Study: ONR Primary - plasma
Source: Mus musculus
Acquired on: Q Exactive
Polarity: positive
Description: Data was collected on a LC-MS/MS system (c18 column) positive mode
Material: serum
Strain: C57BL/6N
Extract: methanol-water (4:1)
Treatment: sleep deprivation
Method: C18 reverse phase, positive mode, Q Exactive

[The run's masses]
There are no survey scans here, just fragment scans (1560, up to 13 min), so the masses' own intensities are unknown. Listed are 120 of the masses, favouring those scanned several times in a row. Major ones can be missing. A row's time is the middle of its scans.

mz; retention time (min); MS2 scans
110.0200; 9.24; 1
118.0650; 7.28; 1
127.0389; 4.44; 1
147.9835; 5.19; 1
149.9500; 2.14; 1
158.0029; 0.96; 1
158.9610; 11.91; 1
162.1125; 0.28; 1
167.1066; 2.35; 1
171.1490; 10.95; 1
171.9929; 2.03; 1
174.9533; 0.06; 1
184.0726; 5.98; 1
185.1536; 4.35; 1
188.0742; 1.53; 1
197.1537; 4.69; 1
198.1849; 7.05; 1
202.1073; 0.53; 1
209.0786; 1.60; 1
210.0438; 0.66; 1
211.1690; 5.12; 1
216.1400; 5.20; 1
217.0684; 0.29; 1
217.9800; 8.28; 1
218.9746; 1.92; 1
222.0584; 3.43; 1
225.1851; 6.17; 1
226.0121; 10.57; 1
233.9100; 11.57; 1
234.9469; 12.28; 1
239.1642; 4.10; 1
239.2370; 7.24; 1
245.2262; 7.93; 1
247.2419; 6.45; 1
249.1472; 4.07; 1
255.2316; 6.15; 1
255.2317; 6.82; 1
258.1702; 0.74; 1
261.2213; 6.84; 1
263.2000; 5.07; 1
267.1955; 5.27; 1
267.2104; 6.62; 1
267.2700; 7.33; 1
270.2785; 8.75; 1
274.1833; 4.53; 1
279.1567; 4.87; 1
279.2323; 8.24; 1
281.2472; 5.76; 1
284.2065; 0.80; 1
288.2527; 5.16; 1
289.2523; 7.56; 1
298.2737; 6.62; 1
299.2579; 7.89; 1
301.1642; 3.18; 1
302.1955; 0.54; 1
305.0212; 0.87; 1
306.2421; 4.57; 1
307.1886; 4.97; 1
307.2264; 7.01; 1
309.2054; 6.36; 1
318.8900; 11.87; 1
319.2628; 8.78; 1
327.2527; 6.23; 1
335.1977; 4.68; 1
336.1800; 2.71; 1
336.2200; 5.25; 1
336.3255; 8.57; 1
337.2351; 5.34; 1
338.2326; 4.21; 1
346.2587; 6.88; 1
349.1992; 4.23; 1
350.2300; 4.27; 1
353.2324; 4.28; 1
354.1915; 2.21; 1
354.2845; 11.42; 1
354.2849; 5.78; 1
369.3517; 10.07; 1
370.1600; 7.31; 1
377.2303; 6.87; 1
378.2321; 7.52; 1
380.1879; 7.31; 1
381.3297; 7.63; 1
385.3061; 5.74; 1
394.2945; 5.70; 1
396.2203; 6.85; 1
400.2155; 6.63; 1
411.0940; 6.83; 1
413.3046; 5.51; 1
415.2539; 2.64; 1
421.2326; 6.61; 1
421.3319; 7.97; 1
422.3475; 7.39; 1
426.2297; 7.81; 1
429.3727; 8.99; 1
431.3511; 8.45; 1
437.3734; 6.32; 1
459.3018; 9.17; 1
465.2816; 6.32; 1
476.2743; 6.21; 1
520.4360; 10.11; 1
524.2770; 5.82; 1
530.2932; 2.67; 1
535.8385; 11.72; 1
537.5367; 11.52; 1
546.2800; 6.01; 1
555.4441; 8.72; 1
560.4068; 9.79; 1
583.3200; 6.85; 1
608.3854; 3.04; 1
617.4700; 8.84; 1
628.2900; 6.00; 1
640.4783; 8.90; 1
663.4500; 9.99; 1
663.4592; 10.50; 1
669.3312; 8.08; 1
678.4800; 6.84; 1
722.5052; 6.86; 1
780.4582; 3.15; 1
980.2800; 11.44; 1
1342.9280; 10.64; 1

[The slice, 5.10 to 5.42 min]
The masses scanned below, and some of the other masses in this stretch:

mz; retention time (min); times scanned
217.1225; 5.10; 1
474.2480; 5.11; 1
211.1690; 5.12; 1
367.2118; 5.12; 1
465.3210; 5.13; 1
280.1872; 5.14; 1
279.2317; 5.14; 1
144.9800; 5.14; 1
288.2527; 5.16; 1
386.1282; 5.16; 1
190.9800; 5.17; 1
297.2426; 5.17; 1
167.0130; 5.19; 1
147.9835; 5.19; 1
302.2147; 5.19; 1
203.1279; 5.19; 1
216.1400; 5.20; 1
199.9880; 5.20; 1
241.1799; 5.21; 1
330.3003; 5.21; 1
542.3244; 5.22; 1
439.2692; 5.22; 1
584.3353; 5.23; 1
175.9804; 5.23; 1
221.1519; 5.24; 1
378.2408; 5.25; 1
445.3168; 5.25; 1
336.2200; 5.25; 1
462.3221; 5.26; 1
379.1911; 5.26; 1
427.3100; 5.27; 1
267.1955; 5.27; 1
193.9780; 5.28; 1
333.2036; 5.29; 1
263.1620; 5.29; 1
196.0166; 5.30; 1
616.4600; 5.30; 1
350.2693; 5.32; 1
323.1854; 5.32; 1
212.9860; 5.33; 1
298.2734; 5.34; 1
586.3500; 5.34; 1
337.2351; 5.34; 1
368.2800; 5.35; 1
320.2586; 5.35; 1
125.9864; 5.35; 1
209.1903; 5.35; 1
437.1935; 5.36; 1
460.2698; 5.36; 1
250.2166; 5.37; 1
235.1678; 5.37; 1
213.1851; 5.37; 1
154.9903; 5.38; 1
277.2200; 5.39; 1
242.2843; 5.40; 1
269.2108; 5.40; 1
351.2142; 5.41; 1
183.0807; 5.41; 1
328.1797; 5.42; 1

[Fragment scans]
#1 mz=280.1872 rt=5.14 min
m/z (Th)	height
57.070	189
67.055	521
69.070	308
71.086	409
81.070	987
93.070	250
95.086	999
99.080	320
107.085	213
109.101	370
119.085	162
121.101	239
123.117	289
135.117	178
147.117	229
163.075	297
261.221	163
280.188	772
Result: C14H27NNaO3+; most likely C14H27NO3 as [M+Na]+. No structure assigned. This ion alone may not settle the call.
Peaks:
  m/z 57.070 C4H9+
  m/z 67.055 C5H7+
  m/z 69.070 C5H9+
  m/z 71.086 C5H11+
  m/z 81.070 C6H9+ loss of C8H18NNaO3
  m/z 93.070 C7H9+
  m/z 95.086 C7H11+ loss of C7H16NNaO3
  m/z 99.080 C6H11O+ loss of C8H16NNaO2
  m/z 107.085 C8H11+
  m/z 109.101 C8H13+ loss of C6H14NNaO3
  m/z 119.085 C9H11+
  m/z 121.101 C9H13+
  m/z 123.117 C9H15+ loss of C5H12NNaO3
  m/z 135.117 C10H15+
  m/z 147.117 C11H15+
  m/z 280.188 precursor

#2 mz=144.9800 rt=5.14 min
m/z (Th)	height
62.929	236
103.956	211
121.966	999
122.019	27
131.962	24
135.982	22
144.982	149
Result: Reads as inorganic or metal-containing ion. A better scan would help confirm this.

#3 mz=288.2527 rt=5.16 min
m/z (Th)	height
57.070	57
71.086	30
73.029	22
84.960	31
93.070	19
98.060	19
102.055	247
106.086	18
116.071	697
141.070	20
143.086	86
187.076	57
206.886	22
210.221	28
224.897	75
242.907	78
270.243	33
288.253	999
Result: [M+H]+ of C16H33NO3; a weak lead is 2-(dodecylamino)-3-hydroxybutanoic acid, CCCCCCCCCCCCNC(C(=O)O)C(C)O or something close to it.
Peaks:
  m/z 57.070 C4H9+
  m/z 71.086 C5H11+
  m/z 102.055 C4H8NO2+ loss of C12H26O
  m/z 116.071 C5H10NO2+ loss of C11H24O
  m/z 210.221 C14H28N+ loss of C2H6O3
  m/z 270.243 C16H32NO2+ loss of H2O
  m/z 288.253 precursor

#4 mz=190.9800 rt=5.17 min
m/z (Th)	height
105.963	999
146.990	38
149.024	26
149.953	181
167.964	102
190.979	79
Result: Reads as inorganic or metal-containing ion.

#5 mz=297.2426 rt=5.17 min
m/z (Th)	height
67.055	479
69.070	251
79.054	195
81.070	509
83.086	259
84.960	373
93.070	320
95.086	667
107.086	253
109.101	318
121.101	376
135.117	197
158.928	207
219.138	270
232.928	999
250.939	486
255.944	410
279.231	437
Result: The ion is C18H33O3+.
Peaks:
  m/z 67.055 C5H7+
  m/z 69.070 C5H9+
  m/z 79.054 C6H7+
  m/z 81.070 C6H9+
  m/z 83.086 C6H11+
  m/z 93.070 C7H9+
  m/z 95.086 C7H11+
  m/z 107.086 C8H11+ loss of C10H22O3
  m/z 109.101 C8H13+ loss of C10H20O3
  m/z 121.101 C9H13+ loss of C9H20O3
  m/z 135.117 C10H15+ loss of C8H18O3
  m/z 279.231 C18H31O2+ loss of H2O

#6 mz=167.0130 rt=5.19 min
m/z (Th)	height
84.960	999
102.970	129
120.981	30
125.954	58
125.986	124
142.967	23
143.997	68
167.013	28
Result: Reads as inorganic or metal-containing ion.

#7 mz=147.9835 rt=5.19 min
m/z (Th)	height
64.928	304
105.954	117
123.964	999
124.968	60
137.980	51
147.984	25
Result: Reads as inorganic or metal-containing ion.

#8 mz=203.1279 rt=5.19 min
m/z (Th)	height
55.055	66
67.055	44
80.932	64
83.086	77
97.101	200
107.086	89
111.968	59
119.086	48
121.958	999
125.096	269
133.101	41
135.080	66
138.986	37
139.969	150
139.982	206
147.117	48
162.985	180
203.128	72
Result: The ion is C10H19O4+. A better scan would help confirm this. Some main peaks are unassigned, so the spectrum may be mixed.

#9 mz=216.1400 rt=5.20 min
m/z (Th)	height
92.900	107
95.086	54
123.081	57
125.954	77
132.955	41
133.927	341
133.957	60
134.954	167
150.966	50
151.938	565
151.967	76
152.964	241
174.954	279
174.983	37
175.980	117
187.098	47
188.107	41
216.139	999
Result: Fragments with one fitting formula: 123.081 C8H11O+, 95.086 C7H11+.

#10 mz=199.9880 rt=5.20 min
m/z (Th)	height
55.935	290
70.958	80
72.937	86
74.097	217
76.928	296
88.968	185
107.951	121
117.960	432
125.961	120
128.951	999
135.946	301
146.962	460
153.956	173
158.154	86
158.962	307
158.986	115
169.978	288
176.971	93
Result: Reads as inorganic or metal-containing ion.

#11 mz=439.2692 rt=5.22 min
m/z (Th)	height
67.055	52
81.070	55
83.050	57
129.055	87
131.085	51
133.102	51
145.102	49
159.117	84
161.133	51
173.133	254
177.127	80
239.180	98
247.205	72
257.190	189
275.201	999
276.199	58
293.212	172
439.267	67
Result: Tentative composition C24H39O7+.
Peaks:
  m/z 67.055 C5H7+
  m/z 81.070 C6H9+
  m/z 83.050 C5H7O+
  m/z 129.055 C6H9O3+
  m/z 131.085 C10H11+
  m/z 133.102 C10H13+
  m/z 145.102 C11H13+
  m/z 159.117 C12H15+
  m/z 161.133 C12H17+
  m/z 173.133 C13H17+
  m/z 177.127 C12H17O+
  m/z 239.180 C18H23+
  m/z 247.205 C17H27O+ loss of C7H12O6
  m/z 257.190 C18H25O+ loss of C6H14O6
  m/z 275.201 C18H27O2+ loss of C6H12O5
  m/z 293.212 C18H29O3+ loss of C6H10O4
  m/z 439.267 precursor

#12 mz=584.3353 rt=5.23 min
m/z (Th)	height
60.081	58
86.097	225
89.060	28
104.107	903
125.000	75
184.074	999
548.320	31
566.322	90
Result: A weak lead: LPC 22:6;O, C30H50NO8P, [M+H]+.
Peaks:
  m/z 60.081 C3H10N+
  m/z 86.097 C5H12N+
  m/z 104.107 C5H14NO+
  m/z 125.000 C2H6O4P+
  m/z 184.074 C5H15NO4P+
  m/z 566.322 C30H49NO7P+ loss of H2O

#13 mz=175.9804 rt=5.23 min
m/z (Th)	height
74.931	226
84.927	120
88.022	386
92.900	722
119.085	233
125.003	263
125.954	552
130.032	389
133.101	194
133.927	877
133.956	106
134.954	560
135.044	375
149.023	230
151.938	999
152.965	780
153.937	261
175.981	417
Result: Reads as inorganic or metal-containing ion.

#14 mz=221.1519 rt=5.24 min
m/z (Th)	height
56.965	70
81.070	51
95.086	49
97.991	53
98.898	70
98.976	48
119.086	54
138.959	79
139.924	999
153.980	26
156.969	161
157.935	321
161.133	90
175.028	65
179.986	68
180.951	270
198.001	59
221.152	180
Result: Fragments with one fitting formula: 161.133 C12H17+, 81.070 C6H9+.

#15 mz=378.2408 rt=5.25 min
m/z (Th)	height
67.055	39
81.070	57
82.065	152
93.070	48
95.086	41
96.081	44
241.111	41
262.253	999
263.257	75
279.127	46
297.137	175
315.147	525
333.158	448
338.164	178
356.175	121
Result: Tentative composition C18H37NO5P+. Some main peaks are unassigned, so the spectrum may be mixed.

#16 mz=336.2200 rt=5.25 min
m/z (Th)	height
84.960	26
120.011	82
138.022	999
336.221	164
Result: Tentative composition C16H34NO4S+.
Peaks:
  m/z 120.011 C3H6NO2S+
  m/z 138.022 C3H8NO3S+ loss of C13H26O
  m/z 336.221 precursor
Chance of each structure for C16H33NO4S [M+H]+:
  2-(3-oxotetradecylamino)ethanesulfonic acid, CCCCCCCCCCCC(=O)CCNCCS(=O)(=O)O, p=45%
  none of these, p=55%

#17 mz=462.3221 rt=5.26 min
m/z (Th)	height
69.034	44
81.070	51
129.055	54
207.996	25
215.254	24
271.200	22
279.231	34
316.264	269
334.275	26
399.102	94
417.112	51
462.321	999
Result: Losses from the precursor: C6H10O4 to 316.264. Fragments with one fitting formula: 129.055 C6H9O3+, 81.070 C6H9+, 69.034 C4H5O+.

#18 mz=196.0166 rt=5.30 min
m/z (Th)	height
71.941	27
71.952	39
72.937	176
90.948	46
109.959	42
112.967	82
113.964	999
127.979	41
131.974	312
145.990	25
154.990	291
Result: Reads as inorganic or metal-containing ion.

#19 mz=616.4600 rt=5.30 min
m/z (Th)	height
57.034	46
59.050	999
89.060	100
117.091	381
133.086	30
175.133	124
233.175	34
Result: [M+NH4]+ of C30H62O11, probably PPG (10), CC(O)COC(C)COC(C)COC(C)COC(C)COC(C)COC(C)COC(C)COC(C)COC(C)CO. Likely class: Organooxygen compounds.
Peaks:
  m/z 57.034 C3H5O+
  m/z 59.050 C3H7O+
  m/z 89.060 C4H9O2+ from *COC(C)CO
  m/z 117.091 C6H13O2+
  m/z 175.133 C9H19O3+
Chance of each structure for C30H62O11 [M+NH4]+:
  PPG (10), CC(O)COC(C)COC(C)COC(C)COC(C)COC(C)COC(C)COC(C)COC(C)COC(C)CO, p=81%
  CC(O)COC(C)COC(C)COC(C)COC(C)COCC(C)OCC(C)OCC(C)OCC(C)OCC(C)O, p=6%
  none of these, p=13%

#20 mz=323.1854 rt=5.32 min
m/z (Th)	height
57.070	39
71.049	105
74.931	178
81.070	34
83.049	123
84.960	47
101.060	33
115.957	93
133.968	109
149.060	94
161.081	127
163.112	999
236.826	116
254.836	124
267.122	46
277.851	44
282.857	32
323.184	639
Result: Tentative composition C18H27O5+.
Peaks:
  m/z 71.049 C4H7O+
  m/z 83.049 C5H7O+
  m/z 149.060 C9H9O2+ loss of C9H18O3
  m/z 161.081 C7H13O4+ loss of C11H14O
  m/z 163.112 C11H15O+ loss of C7H12O4
  m/z 267.122 C14H19O5+ loss of C4H8
  m/z 323.184 precursor
Chance of each structure for C18H26O5 [M+H]+:
  CC(C)(C)c1cc(CCC(=O)OCC2(CO)COC2)ccc1O (in silico), p=14%
  none of these, p=86%

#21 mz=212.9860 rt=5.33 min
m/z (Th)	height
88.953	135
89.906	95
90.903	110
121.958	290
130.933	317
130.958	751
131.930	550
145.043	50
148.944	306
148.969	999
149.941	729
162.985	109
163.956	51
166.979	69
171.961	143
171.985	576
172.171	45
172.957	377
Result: Reads as inorganic or metal-containing ion.

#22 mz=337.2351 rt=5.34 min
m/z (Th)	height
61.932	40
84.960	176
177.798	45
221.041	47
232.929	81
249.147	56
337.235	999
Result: Tentative composition C18H34NaO4+. A better scan would help confirm this.

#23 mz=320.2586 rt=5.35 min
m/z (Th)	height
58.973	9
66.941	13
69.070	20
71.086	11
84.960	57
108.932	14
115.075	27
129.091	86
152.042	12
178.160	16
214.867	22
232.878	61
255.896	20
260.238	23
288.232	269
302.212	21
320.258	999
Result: C20H34NO2+; most likely C20H33NO2 as [M+H]+. No structure assigned.
Peaks:
  m/z 69.070 C5H9+
  m/z 115.075 C6H11O2+
  m/z 129.091 C7H13O2+ loss of C13H21N
  m/z 178.160 C12H20N+ loss of C8H14O2
  m/z 260.238 C18H30N+ loss of C2H4O2
  m/z 288.232 C19H30NO+ loss of CH4O
  m/z 320.258 precursor

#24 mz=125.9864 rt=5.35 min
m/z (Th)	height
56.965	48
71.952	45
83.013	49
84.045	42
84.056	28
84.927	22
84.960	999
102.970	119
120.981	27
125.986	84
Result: Reads as inorganic or metal-containing ion.

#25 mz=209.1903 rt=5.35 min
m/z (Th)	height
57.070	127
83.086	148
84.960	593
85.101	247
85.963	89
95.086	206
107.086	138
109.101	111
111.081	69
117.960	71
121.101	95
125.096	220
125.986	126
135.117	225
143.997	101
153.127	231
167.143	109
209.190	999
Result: The ion is C14H25O+.
Peaks:
  m/z 57.070 C4H9+ loss of C10H16O
  m/z 83.086 C6H11+ loss of C8H14O
  m/z 85.101 C6H13+ loss of C8H12O
  m/z 95.086 C7H11+ loss of C7H14O
  m/z 107.086 C8H11+ loss of C6H14O
  m/z 109.101 C8H13+ loss of C6H12O
  m/z 111.081 C7H11O+ loss of C7H14
  m/z 121.101 C9H13+ loss of C5H12O
  m/z 125.096 C8H13O+ loss of C6H12
  m/z 135.117 C10H15+ loss of C4H10O
  m/z 153.127 C10H17O+ loss of C4H8
  m/z 167.143 C11H19O+ loss of C3H6
  m/z 209.190 precursor

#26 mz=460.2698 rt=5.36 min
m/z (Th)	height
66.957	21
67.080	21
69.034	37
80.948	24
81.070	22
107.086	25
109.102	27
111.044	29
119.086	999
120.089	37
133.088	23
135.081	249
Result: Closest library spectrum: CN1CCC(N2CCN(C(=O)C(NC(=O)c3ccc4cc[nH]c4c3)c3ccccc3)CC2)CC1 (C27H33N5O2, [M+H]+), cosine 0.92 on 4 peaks; too weak to name it. Formula candidates: C26H38NO6+, score 0.72. Assuming C26H38NO6+: fragments: 135.081 C9H11O+, 119.086 C9H11+.

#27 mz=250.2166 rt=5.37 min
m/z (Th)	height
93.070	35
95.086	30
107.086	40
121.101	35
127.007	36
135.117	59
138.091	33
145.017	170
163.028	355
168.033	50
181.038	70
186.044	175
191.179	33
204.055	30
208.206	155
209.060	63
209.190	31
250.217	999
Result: The ion is C16H28NO+. This ion alone may not settle the call.

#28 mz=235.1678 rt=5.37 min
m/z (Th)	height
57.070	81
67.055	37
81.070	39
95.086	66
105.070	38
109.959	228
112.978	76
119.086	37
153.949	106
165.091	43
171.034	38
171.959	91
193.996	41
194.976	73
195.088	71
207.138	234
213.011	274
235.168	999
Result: Fragments with one fitting formula: 119.086 C9H11+, 105.070 C8H9+, 95.086 C7H11+, 81.070 C6H9+, 67.055 C5H7+, 57.070 C4H9+.

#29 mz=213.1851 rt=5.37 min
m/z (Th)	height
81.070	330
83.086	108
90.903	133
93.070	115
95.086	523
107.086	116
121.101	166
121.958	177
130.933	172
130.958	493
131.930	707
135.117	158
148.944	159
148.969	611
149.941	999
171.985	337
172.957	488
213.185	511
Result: Tentative composition C13H25O2+. Some main peaks are unassigned, so the spectrum may be mixed.

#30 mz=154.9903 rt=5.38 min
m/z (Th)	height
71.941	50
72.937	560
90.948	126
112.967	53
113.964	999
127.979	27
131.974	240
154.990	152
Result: Reads as inorganic or metal-containing ion.

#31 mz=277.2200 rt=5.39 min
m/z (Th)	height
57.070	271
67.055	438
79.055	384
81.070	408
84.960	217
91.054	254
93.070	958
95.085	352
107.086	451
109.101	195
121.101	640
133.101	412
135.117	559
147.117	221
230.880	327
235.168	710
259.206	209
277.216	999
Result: Fragments with one fitting formula: 67.055 C5H7+, 57.070 C4H9+.

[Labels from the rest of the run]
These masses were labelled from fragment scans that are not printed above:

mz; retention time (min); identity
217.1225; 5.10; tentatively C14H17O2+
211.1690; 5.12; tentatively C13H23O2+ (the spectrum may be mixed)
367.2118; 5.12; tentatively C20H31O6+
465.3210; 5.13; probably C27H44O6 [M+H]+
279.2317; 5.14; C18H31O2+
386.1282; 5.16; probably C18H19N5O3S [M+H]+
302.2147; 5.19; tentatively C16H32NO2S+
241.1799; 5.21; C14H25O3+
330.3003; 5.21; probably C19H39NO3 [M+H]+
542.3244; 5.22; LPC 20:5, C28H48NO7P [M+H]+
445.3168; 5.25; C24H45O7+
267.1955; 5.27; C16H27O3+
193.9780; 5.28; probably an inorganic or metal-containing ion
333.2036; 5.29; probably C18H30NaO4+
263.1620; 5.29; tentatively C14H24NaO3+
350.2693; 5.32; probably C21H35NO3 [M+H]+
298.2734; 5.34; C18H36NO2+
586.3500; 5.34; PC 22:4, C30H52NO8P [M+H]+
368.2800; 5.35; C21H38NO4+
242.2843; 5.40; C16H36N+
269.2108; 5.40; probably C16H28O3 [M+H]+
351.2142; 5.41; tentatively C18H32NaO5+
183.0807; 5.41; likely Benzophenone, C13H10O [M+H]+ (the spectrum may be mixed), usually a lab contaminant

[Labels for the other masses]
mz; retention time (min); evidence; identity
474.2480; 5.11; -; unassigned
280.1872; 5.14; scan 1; probably C14H27NO3 [M+Na]+
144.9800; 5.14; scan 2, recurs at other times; probably an inorganic or metal-containing ion (perhaps background, or a peak's tail)
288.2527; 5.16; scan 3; tentatively 2-(dodecylamino)-3-hydroxybutanoic acid or an isomer, C16H33NO3 [M+H]+
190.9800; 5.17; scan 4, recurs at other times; probably an inorganic or metal-containing ion (perhaps background, or a peak's tail)
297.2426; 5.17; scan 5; C18H33O3+
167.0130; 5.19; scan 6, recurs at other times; probably an inorganic or metal-containing ion (perhaps background, or a peak's tail)
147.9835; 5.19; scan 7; probably an inorganic or metal-containing ion
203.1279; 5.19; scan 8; probably C10H19O4+ (the spectrum may be mixed)
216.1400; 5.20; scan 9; unassigned
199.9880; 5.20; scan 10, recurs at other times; probably an inorganic or metal-containing ion (perhaps background, or a peak's tail)
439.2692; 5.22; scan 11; tentatively C24H39O7+
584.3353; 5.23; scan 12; tentatively LPC 22:6;O, C30H50NO8P [M+H]+
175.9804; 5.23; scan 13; probably an inorganic or metal-containing ion
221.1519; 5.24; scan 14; unassigned
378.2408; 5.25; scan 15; tentatively C18H37NO5P+ (the spectrum may be mixed)
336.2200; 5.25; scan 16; tentatively C16H34NO4S+
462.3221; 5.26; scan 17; unassigned
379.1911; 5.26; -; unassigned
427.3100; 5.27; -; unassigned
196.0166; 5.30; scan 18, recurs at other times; probably an inorganic or metal-containing ion (perhaps background, or a peak's tail)
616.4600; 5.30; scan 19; likely PPG (10), C30H62O11 [M+NH4]+, usually a lab contaminant
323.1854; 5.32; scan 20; tentatively C18H27O5+
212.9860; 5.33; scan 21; probably an inorganic or metal-containing ion
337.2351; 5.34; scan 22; tentatively C18H34NaO4+
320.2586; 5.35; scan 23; probably C20H33NO2 [M+H]+
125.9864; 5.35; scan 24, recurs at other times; probably an inorganic or metal-containing ion (perhaps background, or a peak's tail)
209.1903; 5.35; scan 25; C14H25O+
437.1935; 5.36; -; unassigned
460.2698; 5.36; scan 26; unassigned
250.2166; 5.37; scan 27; probably C16H28NO+
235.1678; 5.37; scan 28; unassigned
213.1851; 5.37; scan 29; tentatively C13H25O2+ (the spectrum may be mixed)
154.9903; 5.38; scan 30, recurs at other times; probably an inorganic or metal-containing ion (perhaps background, or a peak's tail)
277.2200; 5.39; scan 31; unassigned
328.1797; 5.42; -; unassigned